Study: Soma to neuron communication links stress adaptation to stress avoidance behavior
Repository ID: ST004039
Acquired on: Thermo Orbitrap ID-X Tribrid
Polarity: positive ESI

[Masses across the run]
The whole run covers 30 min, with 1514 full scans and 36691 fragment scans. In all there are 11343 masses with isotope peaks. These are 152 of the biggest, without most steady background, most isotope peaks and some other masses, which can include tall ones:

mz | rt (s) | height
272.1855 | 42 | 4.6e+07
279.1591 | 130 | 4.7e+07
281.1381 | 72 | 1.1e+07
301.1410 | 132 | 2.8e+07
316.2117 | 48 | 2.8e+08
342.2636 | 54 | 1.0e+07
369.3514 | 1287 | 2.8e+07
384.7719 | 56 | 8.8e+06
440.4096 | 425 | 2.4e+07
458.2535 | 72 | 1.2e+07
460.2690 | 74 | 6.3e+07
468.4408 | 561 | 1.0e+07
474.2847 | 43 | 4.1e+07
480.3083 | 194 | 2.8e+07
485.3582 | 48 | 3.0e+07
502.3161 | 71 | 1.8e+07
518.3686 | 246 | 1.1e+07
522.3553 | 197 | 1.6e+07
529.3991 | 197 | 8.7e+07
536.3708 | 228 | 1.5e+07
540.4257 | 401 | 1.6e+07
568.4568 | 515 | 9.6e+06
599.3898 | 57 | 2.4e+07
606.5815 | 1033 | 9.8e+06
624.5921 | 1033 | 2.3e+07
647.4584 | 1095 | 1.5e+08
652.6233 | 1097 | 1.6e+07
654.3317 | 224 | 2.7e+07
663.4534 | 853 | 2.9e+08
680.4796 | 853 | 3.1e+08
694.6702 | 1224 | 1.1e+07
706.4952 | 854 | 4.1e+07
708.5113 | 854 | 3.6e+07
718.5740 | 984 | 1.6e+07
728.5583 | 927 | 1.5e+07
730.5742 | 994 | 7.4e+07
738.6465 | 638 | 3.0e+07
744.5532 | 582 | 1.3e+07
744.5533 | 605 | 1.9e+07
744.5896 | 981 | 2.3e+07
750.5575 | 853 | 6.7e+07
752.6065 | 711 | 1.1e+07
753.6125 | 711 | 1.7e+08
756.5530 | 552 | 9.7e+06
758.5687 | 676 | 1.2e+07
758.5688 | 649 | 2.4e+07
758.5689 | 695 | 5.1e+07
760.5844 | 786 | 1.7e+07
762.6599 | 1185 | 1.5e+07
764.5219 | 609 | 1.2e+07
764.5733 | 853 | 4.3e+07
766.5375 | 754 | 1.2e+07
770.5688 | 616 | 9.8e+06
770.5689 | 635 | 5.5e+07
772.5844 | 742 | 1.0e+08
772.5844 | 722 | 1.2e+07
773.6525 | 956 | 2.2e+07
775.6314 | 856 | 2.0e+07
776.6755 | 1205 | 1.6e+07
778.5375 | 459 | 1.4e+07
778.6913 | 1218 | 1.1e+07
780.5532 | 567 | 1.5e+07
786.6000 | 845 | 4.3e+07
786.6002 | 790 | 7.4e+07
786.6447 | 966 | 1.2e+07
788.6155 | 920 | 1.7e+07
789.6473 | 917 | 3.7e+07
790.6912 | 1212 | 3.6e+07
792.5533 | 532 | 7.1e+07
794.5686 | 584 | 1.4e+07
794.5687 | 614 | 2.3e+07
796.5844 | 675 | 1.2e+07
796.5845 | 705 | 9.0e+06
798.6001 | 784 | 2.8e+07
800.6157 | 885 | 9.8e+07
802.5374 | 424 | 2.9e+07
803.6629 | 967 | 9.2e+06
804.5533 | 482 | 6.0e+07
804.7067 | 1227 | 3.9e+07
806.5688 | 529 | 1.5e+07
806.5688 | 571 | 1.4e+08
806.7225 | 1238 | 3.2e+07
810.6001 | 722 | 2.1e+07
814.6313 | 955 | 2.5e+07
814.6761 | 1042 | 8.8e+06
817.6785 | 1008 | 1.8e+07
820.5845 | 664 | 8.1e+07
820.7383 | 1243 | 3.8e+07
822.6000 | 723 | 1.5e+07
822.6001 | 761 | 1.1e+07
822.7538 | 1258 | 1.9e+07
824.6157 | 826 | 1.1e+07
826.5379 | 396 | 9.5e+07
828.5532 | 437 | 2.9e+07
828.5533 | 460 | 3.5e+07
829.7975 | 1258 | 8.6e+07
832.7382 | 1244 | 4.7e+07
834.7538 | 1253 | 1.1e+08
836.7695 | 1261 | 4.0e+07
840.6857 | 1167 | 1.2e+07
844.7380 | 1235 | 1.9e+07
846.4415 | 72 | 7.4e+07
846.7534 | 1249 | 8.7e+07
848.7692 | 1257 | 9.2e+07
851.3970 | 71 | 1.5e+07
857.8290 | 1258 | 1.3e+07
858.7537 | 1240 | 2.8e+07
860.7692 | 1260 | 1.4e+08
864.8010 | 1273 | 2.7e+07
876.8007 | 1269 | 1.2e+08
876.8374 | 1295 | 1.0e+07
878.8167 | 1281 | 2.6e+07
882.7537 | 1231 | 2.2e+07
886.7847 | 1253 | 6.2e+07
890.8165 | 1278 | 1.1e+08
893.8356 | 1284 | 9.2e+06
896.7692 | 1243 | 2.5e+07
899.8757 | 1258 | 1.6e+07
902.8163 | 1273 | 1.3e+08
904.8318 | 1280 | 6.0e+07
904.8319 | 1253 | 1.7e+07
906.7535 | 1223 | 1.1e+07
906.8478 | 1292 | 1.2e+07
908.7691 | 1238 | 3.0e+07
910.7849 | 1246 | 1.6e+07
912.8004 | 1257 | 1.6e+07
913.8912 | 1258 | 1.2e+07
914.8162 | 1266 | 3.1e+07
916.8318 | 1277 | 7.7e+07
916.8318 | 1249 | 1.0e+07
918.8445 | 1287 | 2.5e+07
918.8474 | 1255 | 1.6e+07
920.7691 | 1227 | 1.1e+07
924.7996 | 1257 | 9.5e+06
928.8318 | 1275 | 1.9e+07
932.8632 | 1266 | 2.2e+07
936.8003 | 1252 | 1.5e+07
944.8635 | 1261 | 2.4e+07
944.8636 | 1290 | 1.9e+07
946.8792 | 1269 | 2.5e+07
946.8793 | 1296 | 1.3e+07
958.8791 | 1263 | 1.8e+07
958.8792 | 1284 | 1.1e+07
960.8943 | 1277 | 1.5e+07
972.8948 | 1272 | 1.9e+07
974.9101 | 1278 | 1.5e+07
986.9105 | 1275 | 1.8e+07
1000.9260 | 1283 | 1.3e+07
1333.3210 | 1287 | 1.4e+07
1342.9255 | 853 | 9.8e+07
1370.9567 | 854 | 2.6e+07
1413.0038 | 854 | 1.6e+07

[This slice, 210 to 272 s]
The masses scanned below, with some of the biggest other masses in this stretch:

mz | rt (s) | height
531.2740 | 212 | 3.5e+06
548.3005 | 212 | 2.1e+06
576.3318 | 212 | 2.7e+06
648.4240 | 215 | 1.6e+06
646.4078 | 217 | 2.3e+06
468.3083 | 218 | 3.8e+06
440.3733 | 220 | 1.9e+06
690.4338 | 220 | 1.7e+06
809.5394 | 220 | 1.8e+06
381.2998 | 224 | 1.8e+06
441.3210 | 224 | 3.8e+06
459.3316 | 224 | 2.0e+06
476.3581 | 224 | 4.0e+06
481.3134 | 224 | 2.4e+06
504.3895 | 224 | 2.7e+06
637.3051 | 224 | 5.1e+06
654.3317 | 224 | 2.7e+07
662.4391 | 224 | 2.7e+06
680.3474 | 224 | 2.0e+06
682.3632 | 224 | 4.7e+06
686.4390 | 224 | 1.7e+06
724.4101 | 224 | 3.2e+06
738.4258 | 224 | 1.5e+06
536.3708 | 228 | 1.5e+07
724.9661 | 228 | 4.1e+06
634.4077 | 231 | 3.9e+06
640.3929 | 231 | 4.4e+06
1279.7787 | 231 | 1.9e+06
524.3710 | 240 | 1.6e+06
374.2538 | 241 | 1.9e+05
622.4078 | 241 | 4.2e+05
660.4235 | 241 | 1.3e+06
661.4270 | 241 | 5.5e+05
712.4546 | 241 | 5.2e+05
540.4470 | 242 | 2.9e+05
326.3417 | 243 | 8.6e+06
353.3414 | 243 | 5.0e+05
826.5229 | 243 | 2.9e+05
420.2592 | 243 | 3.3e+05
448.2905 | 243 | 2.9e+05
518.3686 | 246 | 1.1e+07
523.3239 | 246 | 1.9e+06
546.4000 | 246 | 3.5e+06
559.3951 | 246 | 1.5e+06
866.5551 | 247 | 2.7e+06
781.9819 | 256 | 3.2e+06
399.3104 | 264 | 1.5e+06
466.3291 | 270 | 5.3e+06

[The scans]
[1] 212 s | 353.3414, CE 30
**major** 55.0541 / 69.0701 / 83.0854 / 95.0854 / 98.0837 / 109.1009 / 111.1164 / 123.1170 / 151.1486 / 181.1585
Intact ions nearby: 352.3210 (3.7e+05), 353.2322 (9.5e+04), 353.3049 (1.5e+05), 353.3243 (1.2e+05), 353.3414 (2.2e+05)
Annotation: Ion formula C23H45O2+; adduct and structure open.
Peak formulas, by exact mass: 55.0541: C4H7+ | 69.0701: C5H9+ | 83.0854: C6H11+ | 95.0854: C7H11+ | 109.1009: C8H13+ | 111.1164: C8H15+ | 123.1170: C9H15+ | 151.1486: C11H19+ | 181.1585: C12H21O+

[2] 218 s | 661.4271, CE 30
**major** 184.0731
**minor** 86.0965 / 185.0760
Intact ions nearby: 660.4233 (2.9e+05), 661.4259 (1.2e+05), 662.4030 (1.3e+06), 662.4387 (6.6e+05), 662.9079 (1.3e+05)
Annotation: A weak lead: PS 28:1, C34H64NO10P, [M+H-H2O]+. The selected precursor is its M+1 isotope peak.

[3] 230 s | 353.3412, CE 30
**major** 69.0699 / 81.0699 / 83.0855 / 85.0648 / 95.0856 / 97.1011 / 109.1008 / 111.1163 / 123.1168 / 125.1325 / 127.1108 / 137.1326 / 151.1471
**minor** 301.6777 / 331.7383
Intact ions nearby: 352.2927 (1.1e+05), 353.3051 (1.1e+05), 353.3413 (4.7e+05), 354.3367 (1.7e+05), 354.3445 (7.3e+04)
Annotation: Ion C23H45O2+, likely [M+H]+ of C23H44O2; structure open.
Peak formulas, by exact mass: 69.0699: C5H9+ | 81.0699: C6H9+ | 83.0855: C6H11+ | 85.0648: C5H9O+ | 95.0856: C7H11+ | 97.1011: C7H13+ | 109.1008: C8H13+ | 111.1163: C8H15+ | 123.1168: C9H15+ | 125.1325: C9H17+ | 127.1108: C8H15O+ | 137.1326: C10H17+ | 151.1471: C11H19+

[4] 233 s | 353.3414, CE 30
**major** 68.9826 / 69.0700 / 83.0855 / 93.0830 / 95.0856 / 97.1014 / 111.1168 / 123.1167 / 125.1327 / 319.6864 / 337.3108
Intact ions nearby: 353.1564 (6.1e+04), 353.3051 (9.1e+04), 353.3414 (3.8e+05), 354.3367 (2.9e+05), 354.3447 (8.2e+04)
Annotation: Ion C23H45O2+, likely [M+H]+ of C23H44O2; structure open.
Possible structures for C23H44O2 [M+H]+ (probability): [(E)-3,5,7,16-tetramethylheptadec-2-enyl] acetate, CC(=O)OCC=C(C)CC(C)CC(C)CCCCCCCCC(C)C (7%) | CCCCCCCCC=CCCCCCCCCCCCOC(C)=O (in silico) (5%) | tricosane-2,21-dione, CCC(=O)CCCCCCCCCCCCCCCCCCC(C)=O (3%) | other (85%)
Peak formulas, by exact mass: 69.0700: C5H9+ | 83.0855: C6H11+ | 95.0856: C7H11+ | 97.1014: C7H13+ | 111.1168: C8H15+ | 123.1167: C9H15+ | 125.1327: C9H17+

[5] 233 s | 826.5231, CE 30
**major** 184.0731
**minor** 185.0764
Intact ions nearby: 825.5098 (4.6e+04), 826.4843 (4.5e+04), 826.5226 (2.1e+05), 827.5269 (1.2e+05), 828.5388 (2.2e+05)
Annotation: Tentative composition C44H77NO11P+.
Peak formulas, by exact mass: 184.0731: C5H15NO4P+

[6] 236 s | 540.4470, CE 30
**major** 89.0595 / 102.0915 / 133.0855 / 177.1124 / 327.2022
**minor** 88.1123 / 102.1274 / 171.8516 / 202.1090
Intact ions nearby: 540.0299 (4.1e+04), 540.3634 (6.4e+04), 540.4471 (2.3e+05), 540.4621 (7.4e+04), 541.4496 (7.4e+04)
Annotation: Ion formula C28H62NO8+; adduct and structure open. Likely class: Organooxygen compounds.

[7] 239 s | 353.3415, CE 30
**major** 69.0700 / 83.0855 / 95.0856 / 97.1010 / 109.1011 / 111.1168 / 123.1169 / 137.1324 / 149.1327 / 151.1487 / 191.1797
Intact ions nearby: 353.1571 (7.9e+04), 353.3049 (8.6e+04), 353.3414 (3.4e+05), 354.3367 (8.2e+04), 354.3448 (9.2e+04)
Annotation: Ion C23H45O2+, likely [M+H]+ of C23H44O2; structure open.
Peak formulas, by exact mass: 69.0700: C5H9+ | 83.0855: C6H11+ | 95.0856: C7H11+ | 97.1010: C7H13+ | 109.1011: C8H13+ | 111.1168: C8H15+ | 123.1169: C9H15+ | 137.1324: C10H17+ | 149.1327: C11H17+ | 151.1487: C11H19+ | 191.1797: C14H23+

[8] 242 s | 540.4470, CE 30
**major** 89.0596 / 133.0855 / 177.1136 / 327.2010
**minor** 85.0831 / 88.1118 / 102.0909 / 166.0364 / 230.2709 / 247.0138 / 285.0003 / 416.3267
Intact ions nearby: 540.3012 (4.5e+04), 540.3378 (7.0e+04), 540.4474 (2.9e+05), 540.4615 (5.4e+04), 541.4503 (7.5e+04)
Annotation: Ion formula C28H62NO8+; adduct and structure open. Likely class: Organooxygen compounds.
Peak formulas, by exact mass: 327.2010: C14H31O8+

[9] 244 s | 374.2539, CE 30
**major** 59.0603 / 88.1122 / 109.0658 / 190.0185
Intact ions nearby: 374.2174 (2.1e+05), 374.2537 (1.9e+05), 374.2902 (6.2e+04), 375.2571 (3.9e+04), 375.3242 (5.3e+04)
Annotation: Tentative composition C19H36NO6+. A better scan would help confirm this. The spectrum may be mixed.

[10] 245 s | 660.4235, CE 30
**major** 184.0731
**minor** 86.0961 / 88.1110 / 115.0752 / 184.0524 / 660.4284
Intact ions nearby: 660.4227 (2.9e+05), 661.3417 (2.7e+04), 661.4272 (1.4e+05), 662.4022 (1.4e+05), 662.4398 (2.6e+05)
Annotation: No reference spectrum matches. Tentative formulas, best first: C34H63NO9P+, score 0.74. If C34H63NO9P+: peaks explained: 184.0731 C5H15NO4P+, 115.0752 C6H11O2+.

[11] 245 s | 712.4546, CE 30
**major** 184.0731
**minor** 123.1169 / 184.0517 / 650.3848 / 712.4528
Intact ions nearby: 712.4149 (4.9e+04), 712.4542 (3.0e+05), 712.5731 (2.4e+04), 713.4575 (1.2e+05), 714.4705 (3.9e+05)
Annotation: Tentative composition C38H67NO9P+.
Peak formulas, by exact mass: 184.0731: C5H15NO4P+ | 712.4528: precursor

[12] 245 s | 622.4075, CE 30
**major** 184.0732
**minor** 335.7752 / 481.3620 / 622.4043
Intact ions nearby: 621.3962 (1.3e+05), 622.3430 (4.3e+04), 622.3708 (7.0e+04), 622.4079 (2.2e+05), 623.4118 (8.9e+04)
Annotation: Probably PC 23:1;O, C31H60NO9P, as [M+H]+.
Peak formulas, by exact mass: 184.0732: C5H15NO4P+ | 622.4043: precursor

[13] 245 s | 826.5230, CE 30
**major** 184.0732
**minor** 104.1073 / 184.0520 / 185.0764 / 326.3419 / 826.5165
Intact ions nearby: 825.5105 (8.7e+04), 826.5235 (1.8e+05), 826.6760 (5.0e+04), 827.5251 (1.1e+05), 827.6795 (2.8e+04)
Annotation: Tentative composition C44H77NO11P+.
Peak formulas, by exact mass: 184.0732: C5H15NO4P+ | 326.3419: C21H44NO+ | 826.5165: precursor

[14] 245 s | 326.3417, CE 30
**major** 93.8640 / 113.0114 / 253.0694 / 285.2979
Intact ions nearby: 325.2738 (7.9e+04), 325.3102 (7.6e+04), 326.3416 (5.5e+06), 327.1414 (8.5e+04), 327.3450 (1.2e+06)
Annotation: Ion formula C21H44NO+; adduct and structure open. A better scan would help confirm this. Much of the strong signal is not assigned to this ion.

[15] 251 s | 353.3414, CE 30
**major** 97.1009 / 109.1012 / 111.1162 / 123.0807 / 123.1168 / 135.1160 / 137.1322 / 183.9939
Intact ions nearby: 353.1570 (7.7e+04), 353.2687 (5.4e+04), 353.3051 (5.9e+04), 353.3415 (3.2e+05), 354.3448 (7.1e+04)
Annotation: Ion formula C23H45O2+; adduct and structure open.
Peak formulas, by exact mass: 97.1009: C7H13+ | 109.1012: C8H13+ | 111.1162: C8H15+ | 123.0807: C8H11O+ | 123.1168: C9H15+ | 135.1160: C10H15+ | 137.1322: C10H17+

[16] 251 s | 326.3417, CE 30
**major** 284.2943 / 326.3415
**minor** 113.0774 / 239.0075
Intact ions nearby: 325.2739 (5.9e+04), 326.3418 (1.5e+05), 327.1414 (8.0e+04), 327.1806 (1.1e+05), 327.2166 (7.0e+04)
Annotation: Ion formula C21H44NO+; adduct and structure open.
Possible structures for C21H43NO [M+H]+ (probability): N-propan-2-yloctadecanamide, CCCCCCCCCCCCCCCCCC(=O)NC(C)C (7%) | 16-methyl-N-propan-2-ylheptadecanamide, CC(C)CCCCCCCCCCCCCCC(=O)NC(C)C (3%) | other (90%)
Peak formulas, by exact mass: 284.2943: C18H38NO+ | 326.3415: precursor

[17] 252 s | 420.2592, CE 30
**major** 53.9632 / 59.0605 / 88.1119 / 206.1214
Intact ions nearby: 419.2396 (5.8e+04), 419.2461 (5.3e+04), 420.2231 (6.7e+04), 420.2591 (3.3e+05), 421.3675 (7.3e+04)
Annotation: Tentative composition C20H38NO8+. A better scan would help confirm this. Much of the strong signal is not assigned to this ion.

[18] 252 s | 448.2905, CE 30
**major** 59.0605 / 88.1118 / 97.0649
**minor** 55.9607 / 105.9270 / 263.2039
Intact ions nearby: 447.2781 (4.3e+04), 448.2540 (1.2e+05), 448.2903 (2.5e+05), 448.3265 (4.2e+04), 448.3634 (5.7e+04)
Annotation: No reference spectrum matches. No formula scored well. Small ions: 97.0649 C6H9O+, 88.1118 C5H14N+, 59.0605 C2H7N2+.

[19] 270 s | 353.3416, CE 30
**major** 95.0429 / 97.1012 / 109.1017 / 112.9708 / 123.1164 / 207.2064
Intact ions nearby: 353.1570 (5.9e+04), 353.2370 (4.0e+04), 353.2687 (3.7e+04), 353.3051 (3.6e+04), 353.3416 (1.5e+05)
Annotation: Tentative composition C23H45O2+. The spectrum may be mixed.
Peak formulas, by exact mass: 97.1012: C7H13+ | 109.1017: C8H13+ | 123.1164: C9H15+

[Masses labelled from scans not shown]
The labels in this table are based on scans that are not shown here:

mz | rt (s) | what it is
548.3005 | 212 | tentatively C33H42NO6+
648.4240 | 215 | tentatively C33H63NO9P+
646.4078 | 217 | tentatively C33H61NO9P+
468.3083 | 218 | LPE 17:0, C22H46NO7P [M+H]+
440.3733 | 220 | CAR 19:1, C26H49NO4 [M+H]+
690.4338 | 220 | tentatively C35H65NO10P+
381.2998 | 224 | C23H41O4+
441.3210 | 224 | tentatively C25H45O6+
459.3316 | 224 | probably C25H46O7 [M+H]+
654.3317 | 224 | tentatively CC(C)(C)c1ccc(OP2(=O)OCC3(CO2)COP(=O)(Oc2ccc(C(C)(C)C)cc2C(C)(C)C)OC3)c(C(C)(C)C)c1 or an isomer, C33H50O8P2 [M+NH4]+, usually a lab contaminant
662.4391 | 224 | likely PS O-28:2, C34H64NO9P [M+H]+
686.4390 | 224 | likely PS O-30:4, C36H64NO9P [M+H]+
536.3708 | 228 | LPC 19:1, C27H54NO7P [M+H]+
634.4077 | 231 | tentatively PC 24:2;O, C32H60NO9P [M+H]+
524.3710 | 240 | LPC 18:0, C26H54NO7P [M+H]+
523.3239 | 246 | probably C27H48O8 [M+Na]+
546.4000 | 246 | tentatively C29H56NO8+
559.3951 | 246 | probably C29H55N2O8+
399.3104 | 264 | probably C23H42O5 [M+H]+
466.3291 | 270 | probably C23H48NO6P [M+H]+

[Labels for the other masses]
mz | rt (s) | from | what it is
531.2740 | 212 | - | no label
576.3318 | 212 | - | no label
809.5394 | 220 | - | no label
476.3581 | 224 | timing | probably [M+NH4]+ of the molecule that gives 459.3316 (C25H46O7)
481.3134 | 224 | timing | probably [M+Na]+ of the molecule that gives 459.3316 (C25H46O7)
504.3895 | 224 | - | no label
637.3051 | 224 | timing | probably [M+H]+ of the molecule that gives 654.3317 (C33H50O8P2), usually a lab contaminant
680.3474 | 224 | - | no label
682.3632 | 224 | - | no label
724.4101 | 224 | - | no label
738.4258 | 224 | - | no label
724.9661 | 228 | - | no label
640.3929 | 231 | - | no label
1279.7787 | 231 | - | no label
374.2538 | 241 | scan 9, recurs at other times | tentatively C19H36NO6+ (the spectrum may be mixed) (perhaps background, or a peak's tail)
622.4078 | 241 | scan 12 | likely PC 23:1;O, C31H60NO9P [M+H]+
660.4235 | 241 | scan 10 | no label
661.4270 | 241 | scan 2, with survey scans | probably an isotope peak of 660.4235
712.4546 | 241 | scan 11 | tentatively C38H67NO9P+
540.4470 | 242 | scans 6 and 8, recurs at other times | C28H62NO8+ (perhaps background, or a peak's tail)
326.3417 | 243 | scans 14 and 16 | probably C21H44NO+ (the spectrum may be mixed)
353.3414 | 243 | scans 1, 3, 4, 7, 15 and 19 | probably C23H44O2 [M+H]+
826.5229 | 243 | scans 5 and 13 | tentatively C44H77NO11P+
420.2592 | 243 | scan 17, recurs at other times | tentatively C20H38NO8+ (the spectrum may be mixed) (perhaps background, or a peak's tail)
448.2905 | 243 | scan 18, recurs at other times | no label (perhaps background, or a peak's tail)
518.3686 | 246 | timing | probably [M+NH4]+ of the molecule that gives 523.3239 (C27H48O8)
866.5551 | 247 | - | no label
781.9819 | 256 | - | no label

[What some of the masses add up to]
- At 224 s, 2 masses probably come from one molecule, tentatively CC(C)(C)c1ccc(OP2(=O)OCC3(CO2)COP(=O)(Oc2ccc(C(C)(C)C)cc2C(C)(C)C)OC3)c(C(C)(C)C)c1 or an isomer (C33H50O8P2), usually a lab contaminant: 654.3317 [M+NH4]+ and 637.3051 [M+H]+.
- At 224 s, 3 masses probably come from one molecule, C25H46O7: 459.3316 [M+H]+, 481.3134 [M+Na]+ and 476.3581 [M+NH4]+.
- At 246 s, 2 masses probably come from one molecule, C27H48O8: 523.3239 [M+Na]+ and 518.3686 [M+NH4]+.